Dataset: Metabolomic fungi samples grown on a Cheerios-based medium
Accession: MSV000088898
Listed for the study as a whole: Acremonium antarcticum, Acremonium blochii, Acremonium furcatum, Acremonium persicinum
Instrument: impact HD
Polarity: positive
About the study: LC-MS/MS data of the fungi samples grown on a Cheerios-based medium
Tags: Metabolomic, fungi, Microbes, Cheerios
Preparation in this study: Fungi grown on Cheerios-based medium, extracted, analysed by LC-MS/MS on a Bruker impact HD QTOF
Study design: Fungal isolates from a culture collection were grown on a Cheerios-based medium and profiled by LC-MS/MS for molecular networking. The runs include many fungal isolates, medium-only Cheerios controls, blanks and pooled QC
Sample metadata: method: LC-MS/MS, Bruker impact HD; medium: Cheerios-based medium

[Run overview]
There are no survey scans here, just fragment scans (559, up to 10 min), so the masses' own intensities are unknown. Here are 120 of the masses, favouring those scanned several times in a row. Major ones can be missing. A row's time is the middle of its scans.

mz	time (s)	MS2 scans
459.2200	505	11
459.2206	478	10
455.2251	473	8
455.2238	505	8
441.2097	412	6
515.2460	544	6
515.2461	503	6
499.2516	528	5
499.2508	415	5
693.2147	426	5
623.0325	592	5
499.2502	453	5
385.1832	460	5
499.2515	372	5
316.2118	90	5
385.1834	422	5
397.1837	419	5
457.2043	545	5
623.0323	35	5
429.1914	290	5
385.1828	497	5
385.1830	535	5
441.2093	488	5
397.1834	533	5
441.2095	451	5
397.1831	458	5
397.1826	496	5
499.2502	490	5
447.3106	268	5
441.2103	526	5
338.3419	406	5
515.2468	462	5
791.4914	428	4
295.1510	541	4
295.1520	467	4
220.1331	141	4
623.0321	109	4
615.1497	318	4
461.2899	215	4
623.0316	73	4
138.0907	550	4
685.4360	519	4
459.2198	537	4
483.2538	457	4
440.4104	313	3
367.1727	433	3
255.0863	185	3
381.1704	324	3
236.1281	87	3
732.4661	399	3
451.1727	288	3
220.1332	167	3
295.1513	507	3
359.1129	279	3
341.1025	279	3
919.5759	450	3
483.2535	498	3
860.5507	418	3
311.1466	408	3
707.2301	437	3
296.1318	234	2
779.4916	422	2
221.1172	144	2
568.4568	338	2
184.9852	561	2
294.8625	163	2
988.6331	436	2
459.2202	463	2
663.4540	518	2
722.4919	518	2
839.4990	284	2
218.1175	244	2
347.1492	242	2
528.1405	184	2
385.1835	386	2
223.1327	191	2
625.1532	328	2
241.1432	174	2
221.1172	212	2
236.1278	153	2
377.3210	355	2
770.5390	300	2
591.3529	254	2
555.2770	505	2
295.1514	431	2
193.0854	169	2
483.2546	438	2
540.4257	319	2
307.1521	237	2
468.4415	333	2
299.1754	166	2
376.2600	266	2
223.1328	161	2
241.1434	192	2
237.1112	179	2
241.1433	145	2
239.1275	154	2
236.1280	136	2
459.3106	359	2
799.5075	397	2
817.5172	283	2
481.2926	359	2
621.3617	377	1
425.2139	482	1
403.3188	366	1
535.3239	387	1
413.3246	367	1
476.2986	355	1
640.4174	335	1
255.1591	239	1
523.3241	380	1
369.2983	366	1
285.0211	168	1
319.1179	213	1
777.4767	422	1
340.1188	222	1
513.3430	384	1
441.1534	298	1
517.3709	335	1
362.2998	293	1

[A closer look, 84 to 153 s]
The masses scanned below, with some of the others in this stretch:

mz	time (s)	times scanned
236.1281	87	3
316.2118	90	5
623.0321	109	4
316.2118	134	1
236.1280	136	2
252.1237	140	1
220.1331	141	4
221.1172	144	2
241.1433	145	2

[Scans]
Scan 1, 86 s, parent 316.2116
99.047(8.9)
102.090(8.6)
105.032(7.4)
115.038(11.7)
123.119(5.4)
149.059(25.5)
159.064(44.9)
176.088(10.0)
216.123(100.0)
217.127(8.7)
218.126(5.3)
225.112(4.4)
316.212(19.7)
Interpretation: Tentatively COC(=O)CCC(=O)OCCN1C(C)(C)CC(O)CC1(C)C or a related isomer (C16H29NO5, [M+H]+). Confidence 0.52.
Chance of each structure for C16H29NO5 [M+H]+: COC(=O)CCC(=O)OCCN1C(C)(C)CC(O)CC1(C)C, p=41%; C=C(CC(=O)OC)OOCCN1C(C)(C)CC(O)CC1(C)C, p=7%; COC(=O)CCC(=O)OCCN1C(C)(C)CCC(O)C1(C)C, p=5%; other, p=47%
Peaks: 102.090 = C5H12NO+; 105.032 = C7H5O+; 115.038 = C5H7O3+; 149.059 = C9H9O2+; 159.064 = C7H11O4+; 216.123 = C10H18NO4+; 316.212 = C16H30NO5+ (precursor)

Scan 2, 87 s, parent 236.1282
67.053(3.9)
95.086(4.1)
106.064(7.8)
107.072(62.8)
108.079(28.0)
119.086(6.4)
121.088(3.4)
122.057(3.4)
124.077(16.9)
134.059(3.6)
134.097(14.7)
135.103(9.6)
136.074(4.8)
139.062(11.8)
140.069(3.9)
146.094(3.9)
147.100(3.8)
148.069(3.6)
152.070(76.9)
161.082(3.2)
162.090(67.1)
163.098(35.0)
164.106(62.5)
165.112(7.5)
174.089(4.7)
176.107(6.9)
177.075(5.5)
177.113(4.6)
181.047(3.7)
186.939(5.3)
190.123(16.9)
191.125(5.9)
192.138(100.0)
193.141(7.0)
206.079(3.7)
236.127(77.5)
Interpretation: Likely formula C13H17NO3 ([M+H]+, ion C13H18NO3+). Confidence 0.74.
Peaks: 95.086 = C7H11+; 106.064 = C7H8N+; 108.079 = C7H10N+; 119.086 = C9H11+; 124.077 = C7H10NO+; 134.097 = C9H12N+; 152.070 = C8H10NO2+ (loss of C5H8O); 162.090 = C10H12NO+ (loss of C3H6O2); 164.106 = C10H14NO+ (loss of C3H4O2); 176.107 = C11H14NO+ (loss of C2H4O2); 190.123 = C12H16NO+ (loss of CH2O2); 192.138 = C12H18NO+ (loss of CO2); 236.127 = C13H18NO3+ (precursor)

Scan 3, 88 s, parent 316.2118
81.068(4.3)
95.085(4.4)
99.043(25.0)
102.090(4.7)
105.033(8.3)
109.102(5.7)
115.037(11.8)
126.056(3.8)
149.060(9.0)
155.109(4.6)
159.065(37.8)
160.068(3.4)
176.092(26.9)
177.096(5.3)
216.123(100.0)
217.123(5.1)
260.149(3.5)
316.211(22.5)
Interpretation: [M+H]+ of C16H29NO5; best candidate, uncertain: COC(=O)CCC(=O)OCCN1C(C)(C)CC(O)CC1(C)C. Confidence 0.52.
Chance of each structure for C16H29NO5 [M+H]+: COC(=O)CCC(=O)OCCN1C(C)(C)CC(O)CC1(C)C, p=52%; C=C(CC(=O)OC)OOCCN1C(C)(C)CC(O)CC1(C)C, p=6%; COC(=O)CCC(=O)OCCN1C(C)(C)CCC(O)C1(C)C, p=3%; other, p=39%
Peaks: 95.085 = C7H11+; 99.043 = C5H7O2+; 102.090 = C5H12NO+; 105.033 = C7H5O+; 109.102 = C8H13+; 149.060 = C9H9O2+; 159.065 = C7H11O4+; 176.092 = C7H14NO4+; 216.123 = C10H18NO4+; 217.123 = C14H17O2+; 316.211 = C16H30NO5+ (precursor)

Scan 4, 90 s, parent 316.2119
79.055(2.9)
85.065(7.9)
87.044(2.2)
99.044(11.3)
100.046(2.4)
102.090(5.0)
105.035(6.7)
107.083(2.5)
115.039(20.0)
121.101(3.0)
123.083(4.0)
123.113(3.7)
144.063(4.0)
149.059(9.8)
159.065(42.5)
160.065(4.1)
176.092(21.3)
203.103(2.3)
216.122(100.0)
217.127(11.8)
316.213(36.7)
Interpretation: [M+H]+ of C16H29NO5; best candidate, uncertain: COC(=O)CCC(=O)OCCN1C(C)(C)CC(O)CC1(C)C. Confidence 0.53.
Chance of each structure for C16H29NO5 [M+H]+: COC(=O)CCC(=O)OCCN1C(C)(C)CC(O)CC1(C)C, p=53%; C=C(CC(=O)OC)OOCCN1C(C)(C)CC(O)CC1(C)C, p=6%; COC(=O)CCC(=O)OCCN1C(C)(C)CCC(O)C1(C)C, p=3%; other, p=38%
Peaks: 85.065 = C5H9O+; 99.044 = C5H7O2+; 102.090 = C5H12NO+; 105.035 = C7H5O+; 115.039 = C5H7O3+; 149.059 = C9H9O2+; 159.065 = C7H11O4+; 176.092 = C7H14NO4+; 216.122 = C10H18NO4+; 316.213 = C16H30NO5+ (precursor)

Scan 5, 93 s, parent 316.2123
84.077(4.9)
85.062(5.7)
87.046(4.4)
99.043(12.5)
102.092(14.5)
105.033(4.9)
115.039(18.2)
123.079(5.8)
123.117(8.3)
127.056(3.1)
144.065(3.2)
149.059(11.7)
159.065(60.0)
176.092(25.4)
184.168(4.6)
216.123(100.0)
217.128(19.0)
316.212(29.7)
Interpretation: [M+H]+ of C16H29NO5; best candidate, uncertain: COC(=O)CCC(=O)OCCN1C(C)(C)CC(O)CC1(C)C. Confidence 0.53.
Chance of each structure for C16H29NO5 [M+H]+: COC(=O)CCC(=O)OCCN1C(C)(C)CC(O)CC1(C)C, p=53%; C=C(CC(=O)OC)OOCCN1C(C)(C)CC(O)CC1(C)C, p=6%; COC(=O)CCC(=O)OCCN1C(C)(C)CCC(O)C1(C)C, p=3%; other, p=38%
Peaks: 99.043 = C5H7O2+; 102.092 = C5H12NO+; 105.033 = C7H5O+; 115.039 = C5H7O3+; 123.117 = C9H15+; 149.059 = C9H9O2+; 159.065 = C7H11O4+; 176.092 = C7H14NO4+; 184.168 = C11H22NO+; 216.123 = C10H18NO4+; 316.212 = C16H30NO5+ (precursor)

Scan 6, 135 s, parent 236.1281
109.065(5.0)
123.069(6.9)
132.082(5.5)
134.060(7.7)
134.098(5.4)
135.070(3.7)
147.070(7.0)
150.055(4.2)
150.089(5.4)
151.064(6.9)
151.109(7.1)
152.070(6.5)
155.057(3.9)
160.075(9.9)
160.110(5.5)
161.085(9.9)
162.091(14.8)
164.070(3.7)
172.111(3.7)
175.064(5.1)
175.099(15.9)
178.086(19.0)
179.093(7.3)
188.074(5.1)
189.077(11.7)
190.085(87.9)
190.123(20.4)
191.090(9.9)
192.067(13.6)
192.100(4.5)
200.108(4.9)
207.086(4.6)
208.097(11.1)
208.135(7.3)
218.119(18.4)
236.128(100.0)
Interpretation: Likely formula C13H17NO3 ([M+H]+, ion C13H18NO3+). Confidence 0.88.
Peaks: 109.065 = C7H9O+; 132.082 = C9H10N+; 134.060 = C8H8NO+; 150.055 = C8H8NO2+ (loss of C5H10O); 152.070 = C8H10NO2+ (loss of C5H8O); 160.075 = C10H10NO+ (loss of C3H8O2); 162.091 = C10H12NO+ (loss of C3H6O2); 164.070 = C9H10NO2+ (loss of C4H8O); 172.111 = C12H14N+ (loss of CH2O2 + H2O); 178.086 = C10H12NO2+ (loss of C3H6O); 190.085 = C11H12NO2+ (loss of C2H6O); 190.123 = C12H16NO+ (loss of CH2O2); 192.067 = C10H10NO3+ (loss of C3H8); 192.100 = C11H14NO2+ (loss of C2H4O); 200.108 = C13H14NO+ (loss of 2 H2O); 208.097 = C11H14NO3+ (loss of C2H4); 236.128 = C13H18NO3+ (precursor)

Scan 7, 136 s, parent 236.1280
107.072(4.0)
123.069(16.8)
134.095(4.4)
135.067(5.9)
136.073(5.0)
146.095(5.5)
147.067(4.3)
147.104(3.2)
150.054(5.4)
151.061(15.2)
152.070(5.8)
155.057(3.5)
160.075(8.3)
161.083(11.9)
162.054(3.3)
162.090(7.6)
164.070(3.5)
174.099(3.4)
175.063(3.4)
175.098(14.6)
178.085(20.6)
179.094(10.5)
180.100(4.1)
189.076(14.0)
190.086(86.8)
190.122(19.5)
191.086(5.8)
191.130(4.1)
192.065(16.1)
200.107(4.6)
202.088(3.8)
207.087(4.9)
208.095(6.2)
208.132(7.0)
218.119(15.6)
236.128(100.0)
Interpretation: Likely formula C13H17NO3 ([M+H]+, ion C13H18NO3+). Confidence 0.92.
Peaks: 134.095 = C9H12N+; 146.095 = C10H12N+ (loss of C3H6O3); 150.054 = C8H8NO2+ (loss of C5H10O); 152.070 = C8H10NO2+ (loss of C5H8O); 160.075 = C10H10NO+ (loss of C3H8O2); 162.090 = C10H12NO+ (loss of C3H6O2); 164.070 = C9H10NO2+ (loss of C4H8O); 178.085 = C10H12NO2+ (loss of C3H6O); 180.100 = C10H14NO2+ (loss of C3H4O); 190.086 = C11H12NO2+ (loss of C2H6O); 190.122 = C12H16NO+ (loss of CH2O2); 192.065 = C10H10NO3+ (loss of C3H8); 200.107 = C13H14NO+ (loss of 2 H2O); 208.095 = C11H14NO3+ (loss of C2H4); 208.132 = C12H18NO2+ (loss of CO); 218.119 = C13H16NO2+ (loss of H2O); 236.128 = C13H18NO3+ (precursor)

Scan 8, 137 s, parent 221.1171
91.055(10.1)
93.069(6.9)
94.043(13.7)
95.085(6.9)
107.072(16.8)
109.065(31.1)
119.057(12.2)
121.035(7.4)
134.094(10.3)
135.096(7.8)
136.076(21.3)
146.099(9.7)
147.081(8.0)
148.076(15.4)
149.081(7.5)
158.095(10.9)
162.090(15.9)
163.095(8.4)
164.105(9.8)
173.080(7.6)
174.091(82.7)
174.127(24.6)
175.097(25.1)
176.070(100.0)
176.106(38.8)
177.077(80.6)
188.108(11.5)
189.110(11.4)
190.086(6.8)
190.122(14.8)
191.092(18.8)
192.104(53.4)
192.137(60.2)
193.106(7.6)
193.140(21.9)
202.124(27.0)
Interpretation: Ion formula probably C13H17O3+. The call may need more than this one scan. Some main peaks are unassigned, so the spectrum may be mixed.

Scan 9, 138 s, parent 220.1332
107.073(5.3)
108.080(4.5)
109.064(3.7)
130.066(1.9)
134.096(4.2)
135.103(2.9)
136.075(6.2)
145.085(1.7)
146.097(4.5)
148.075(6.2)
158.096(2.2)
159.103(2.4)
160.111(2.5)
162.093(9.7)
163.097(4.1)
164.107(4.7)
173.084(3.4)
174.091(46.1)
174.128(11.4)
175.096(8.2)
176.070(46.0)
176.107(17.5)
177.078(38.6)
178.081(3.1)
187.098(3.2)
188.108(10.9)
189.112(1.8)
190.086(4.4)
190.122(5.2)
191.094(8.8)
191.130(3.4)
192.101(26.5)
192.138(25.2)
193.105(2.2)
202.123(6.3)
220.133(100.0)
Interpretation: Likely formula C13H17NO2 ([M+H]+, ion C13H18NO2+). Confidence 0.93.
Peaks: 108.080 = C7H10N+; 109.064 = C7H9O+; 130.066 = C9H8N+ (loss of C4H10O2); 134.096 = C9H12N+ (loss of C4H6O2); 136.075 = C8H10NO+ (loss of C5H8O); 146.097 = C10H12N+ (loss of C3H6O2); 148.075 = C9H10NO+ (loss of C4H8O); 158.096 = C11H12N+ (loss of C2H6O2); 160.111 = C11H14N+ (loss of C2H4O2); 164.107 = C10H14NO+ (loss of C3H4O); 174.091 = C11H12NO+ (loss of C2H6O); 174.128 = C12H16N+ (loss of CH2O2); 176.070 = C10H10NO2+ (loss of C3H8); 176.107 = C11H14NO+ (loss of C2H4O); 188.108 = C12H14NO+ (loss of CH4O); 190.086 = C11H12NO2+ (loss of C2H6); 190.122 = C12H16NO+ (loss of CH2O); 192.101 = C11H14NO2+ (loss of C2H4); 192.138 = C12H18NO+ (loss of CO); 202.123 = C13H16NO+ (loss of H2O); 220.133 = C13H18NO2+ (precursor)

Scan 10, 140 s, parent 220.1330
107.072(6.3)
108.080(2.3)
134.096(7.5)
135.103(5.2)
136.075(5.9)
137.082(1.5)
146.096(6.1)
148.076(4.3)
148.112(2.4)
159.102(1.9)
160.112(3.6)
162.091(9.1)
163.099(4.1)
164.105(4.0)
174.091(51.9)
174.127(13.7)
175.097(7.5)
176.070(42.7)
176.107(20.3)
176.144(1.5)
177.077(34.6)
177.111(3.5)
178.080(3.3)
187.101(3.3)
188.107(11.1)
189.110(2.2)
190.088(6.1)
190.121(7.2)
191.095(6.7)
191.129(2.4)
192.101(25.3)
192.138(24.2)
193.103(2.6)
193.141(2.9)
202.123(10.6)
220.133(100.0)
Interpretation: Composition C13H18NO2+; not identified further. Confidence 1.00.
Peaks: 108.080 = C7H10N+; 134.096 = C9H12N+ (loss of C4H6O2); 136.075 = C8H10NO+ (loss of C5H8O); 146.096 = C10H12N+ (loss of C3H6O2); 148.076 = C9H10NO+ (loss of C4H8O); 148.112 = C10H14N+ (loss of C3H4O2); 160.112 = C11H14N+ (loss of C2H4O2); 162.091 = C10H12NO+ (loss of C3H6O); 174.091 = C11H12NO+ (loss of C2H6O); 174.127 = C12H16N+ (loss of CH2O2); 176.070 = C10H10NO2+ (loss of C3H8); 176.107 = C11H14NO+ (loss of C2H4O); 188.107 = C12H14NO+ (loss of CH4O); 190.121 = C12H16NO+ (loss of CH2O); 192.101 = C11H14NO2+ (loss of C2H4); 192.138 = C12H18NO+ (loss of CO); 202.123 = C13H16NO+ (loss of H2O); 220.133 = C13H18NO2+ (precursor)

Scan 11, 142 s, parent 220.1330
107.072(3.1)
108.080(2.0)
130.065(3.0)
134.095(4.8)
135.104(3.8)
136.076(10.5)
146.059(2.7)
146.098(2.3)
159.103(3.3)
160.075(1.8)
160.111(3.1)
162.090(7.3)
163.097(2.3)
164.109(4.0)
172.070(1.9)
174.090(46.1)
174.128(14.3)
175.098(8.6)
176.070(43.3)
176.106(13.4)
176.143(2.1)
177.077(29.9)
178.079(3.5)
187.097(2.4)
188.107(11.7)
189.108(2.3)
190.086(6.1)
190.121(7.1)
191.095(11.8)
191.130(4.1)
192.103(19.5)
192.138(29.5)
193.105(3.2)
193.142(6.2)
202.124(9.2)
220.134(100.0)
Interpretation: Likely formula C13H17NO2 ([M+H]+, ion C13H18NO2+). Confidence 0.93.
Peaks: 108.080 = C7H10N+; 130.065 = C9H8N+ (loss of C4H10O2); 134.095 = C9H12N+ (loss of C4H6O2); 136.076 = C8H10NO+ (loss of C5H8O); 146.059 = C9H8NO+ (loss of C4H10O); 160.111 = C11H14N+ (loss of C2H4O2); 162.090 = C10H12NO+ (loss of C3H6O); 174.090 = C11H12NO+ (loss of C2H6O); 174.128 = C12H16N+ (loss of CH2O2); 176.070 = C10H10NO2+ (loss of C3H8); 176.106 = C11H14NO+ (loss of C2H4O); 176.143 = C12H18N+ (loss of CO2); 188.107 = C12H14NO+ (loss of CH4O); 190.086 = C11H12NO2+ (loss of C2H6); 190.121 = C12H16NO+ (loss of CH2O); 192.103 = C11H14NO2+ (loss of C2H4); 192.138 = C12H18NO+ (loss of CO); 220.134 = C13H18NO2+ (precursor)

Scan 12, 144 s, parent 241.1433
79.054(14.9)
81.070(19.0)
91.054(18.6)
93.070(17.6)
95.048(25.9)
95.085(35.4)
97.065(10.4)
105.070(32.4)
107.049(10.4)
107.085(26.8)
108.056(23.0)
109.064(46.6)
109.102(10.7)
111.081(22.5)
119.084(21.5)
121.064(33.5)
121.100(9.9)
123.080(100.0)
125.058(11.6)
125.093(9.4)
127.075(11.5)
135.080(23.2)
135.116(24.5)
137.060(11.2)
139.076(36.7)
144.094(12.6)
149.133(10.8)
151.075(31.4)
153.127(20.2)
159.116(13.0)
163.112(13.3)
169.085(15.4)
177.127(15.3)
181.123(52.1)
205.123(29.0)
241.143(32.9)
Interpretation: Composition C13H21O4+; not identified further. Confidence 0.97.
Peaks: 79.054 = C6H7+; 81.070 = C6H9+; 91.054 = C7H7+; 93.070 = C7H9+; 95.048 = C6H7O+; 95.085 = C7H11+; 97.065 = C6H9O+; 105.070 = C8H9+; 107.049 = C7H7O+; 107.085 = C8H11+; 109.064 = C7H9O+; 109.102 = C8H13+; 111.081 = C7H11O+; 119.084 = C9H11+; 121.064 = C8H9O+; 121.100 = C9H13+; 125.058 = C7H9O2+; 127.075 = C7H11O2+; 135.080 = C9H11O+; 135.116 = C10H15+; 139.076 = C8H11O2+; 149.133 = C11H17+ (loss of C2H4O4); 151.075 = C9H11O2+ (loss of C4H10O2); 153.127 = C10H17O+ (loss of C3H4O3); 159.116 = C12H15+; 163.112 = C11H15O+ (loss of C2H6O3); 169.085 = C9H13O3+ (loss of C4H8O); 177.127 = C12H17O+ (loss of CH2O2 + H2O); 181.123 = C11H17O2+ (loss of C2H4O2); 205.123 = C13H17O2+ (loss of 2 H2O); 241.143 = C13H21O4+ (precursor)

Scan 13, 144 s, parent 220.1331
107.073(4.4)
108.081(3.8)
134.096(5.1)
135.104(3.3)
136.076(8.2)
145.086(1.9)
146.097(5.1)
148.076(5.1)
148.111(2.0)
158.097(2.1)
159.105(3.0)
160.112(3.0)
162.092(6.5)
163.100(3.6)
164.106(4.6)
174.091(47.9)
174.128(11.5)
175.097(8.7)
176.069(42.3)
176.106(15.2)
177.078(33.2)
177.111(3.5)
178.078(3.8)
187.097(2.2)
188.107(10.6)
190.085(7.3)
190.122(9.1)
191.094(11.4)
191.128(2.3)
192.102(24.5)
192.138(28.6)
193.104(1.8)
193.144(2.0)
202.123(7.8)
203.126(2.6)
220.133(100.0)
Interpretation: Composition C13H18NO2+; not identified further. Confidence 1.00.
Peaks: 108.081 = C7H10N+; 134.096 = C9H12N+ (loss of C4H6O2); 136.076 = C8H10NO+ (loss of C5H8O); 146.097 = C10H12N+ (loss of C3H6O2); 148.076 = C9H10NO+ (loss of C4H8O); 148.111 = C10H14N+ (loss of C3H4O2); 158.097 = C11H12N+ (loss of C2H6O2); 160.112 = C11H14N+ (loss of C2H4O2); 162.092 = C10H12NO+ (loss of C3H6O); 164.106 = C10H14NO+ (loss of C3H4O); 174.091 = C11H12NO+ (loss of C2H6O); 174.128 = C12H16N+ (loss of CH2O2); 176.069 = C10H10NO2+ (loss of C3H8); 176.106 = C11H14NO+ (loss of C2H4O); 188.107 = C12H14NO+ (loss of CH4O); 190.085 = C11H12NO2+ (loss of C2H6); 190.122 = C12H16NO+ (loss of CH2O); 192.102 = C11H14NO2+ (loss of C2H4); 192.138 = C12H18NO+ (loss of CO); 202.123 = C13H16NO+ (loss of H2O); 220.133 = C13H18NO2+ (precursor)

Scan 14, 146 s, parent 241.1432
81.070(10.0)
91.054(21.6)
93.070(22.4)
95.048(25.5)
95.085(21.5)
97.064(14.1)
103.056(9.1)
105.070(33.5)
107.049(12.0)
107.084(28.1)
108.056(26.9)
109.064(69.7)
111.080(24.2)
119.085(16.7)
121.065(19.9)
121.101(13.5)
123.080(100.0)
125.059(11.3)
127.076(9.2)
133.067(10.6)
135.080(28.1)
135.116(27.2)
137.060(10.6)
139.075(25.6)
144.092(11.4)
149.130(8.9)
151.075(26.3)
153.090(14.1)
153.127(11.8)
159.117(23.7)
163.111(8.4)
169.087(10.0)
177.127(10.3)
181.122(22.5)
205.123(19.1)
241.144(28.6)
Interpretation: Composition C13H21O4+; not identified further. Confidence 0.97.
Peaks: 81.070 = C6H9+; 91.054 = C7H7+; 93.070 = C7H9+; 95.048 = C6H7O+; 95.085 = C7H11+; 97.064 = C6H9O+; 105.070 = C8H9+; 107.049 = C7H7O+; 107.084 = C8H11+; 109.064 = C7H9O+; 111.080 = C7H11O+; 119.085 = C9H11+; 121.065 = C8H9O+; 121.101 = C9H13+; 125.059 = C7H9O2+; 127.076 = C7H11O2+; 135.080 = C9H11O+; 135.116 = C10H15+; 139.075 = C8H11O2+; 151.075 = C9H11O2+ (loss of C4H10O2); 153.090 = C9H13O2+ (loss of C4H8O2); 153.127 = C10H17O+ (loss of C3H4O3); 159.117 = C12H15+; 163.111 = C11H15O+ (loss of C2H6O3); 169.087 = C9H13O3+ (loss of C4H8O); 177.127 = C12H17O+ (loss of CH2O2 + H2O); 181.122 = C11H17O2+ (loss of C2H4O2); 205.123 = C13H17O2+ (loss of 2 H2O); 241.144 = C13H21O4+ (precursor)

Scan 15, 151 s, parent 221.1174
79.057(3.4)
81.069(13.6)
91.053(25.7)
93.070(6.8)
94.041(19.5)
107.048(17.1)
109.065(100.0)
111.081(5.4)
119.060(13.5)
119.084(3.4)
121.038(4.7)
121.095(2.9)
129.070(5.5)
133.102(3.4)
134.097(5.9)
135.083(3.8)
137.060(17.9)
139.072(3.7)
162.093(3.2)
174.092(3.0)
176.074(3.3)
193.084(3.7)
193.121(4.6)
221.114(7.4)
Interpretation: Likely formula C13H16O3 ([M+H]+, ion C13H17O3+). Confidence 0.70.
Chance of each structure for C13H16O3 [M+H]+: (4-formyl-2-methylphenyl) pentanoate, CCCCC(=O)Oc1ccc(C=O)cc1C, p=9%; 2-methyl-5-(oxan-2-yloxy)benzaldehyde, Cc1ccc(OC2CCCCO2)cc1C=O, p=4%; 2-methyl-3-(oxan-2-yloxy)benzaldehyde, Cc1c(C=O)cccc1OC1CCCCO1, p=3%; other, p=84%
Peaks: 81.069 = C6H9+; 91.053 = C7H7+; 93.070 = C7H9+; 107.048 = C7H7O+; 109.065 = C7H9O+; 111.081 = C7H11O+; 129.070 = C10H9+ (loss of C3H8O3); 193.121 = C12H17O2+ (loss of CO); 221.114 = C13H17O3+ (precursor)

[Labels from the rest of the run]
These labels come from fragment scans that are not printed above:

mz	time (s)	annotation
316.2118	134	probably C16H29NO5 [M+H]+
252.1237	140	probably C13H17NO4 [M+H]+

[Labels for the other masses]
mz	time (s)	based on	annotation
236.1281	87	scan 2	probably C13H17NO3 [M+H]+
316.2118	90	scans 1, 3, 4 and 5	tentatively COC(=O)CCC(=O)OCCN1C(C)(C)CC(O)CC1(C)C or an isomer, C16H29NO5 [M+H]+, usually a lab contaminant
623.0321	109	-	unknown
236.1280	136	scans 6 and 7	probably C13H17NO3 [M+H]+
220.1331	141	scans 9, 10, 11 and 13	probably C13H17NO2 [M+H]+
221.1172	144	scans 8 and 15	probably C13H16O3 [M+H]+
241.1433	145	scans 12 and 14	C13H21O4+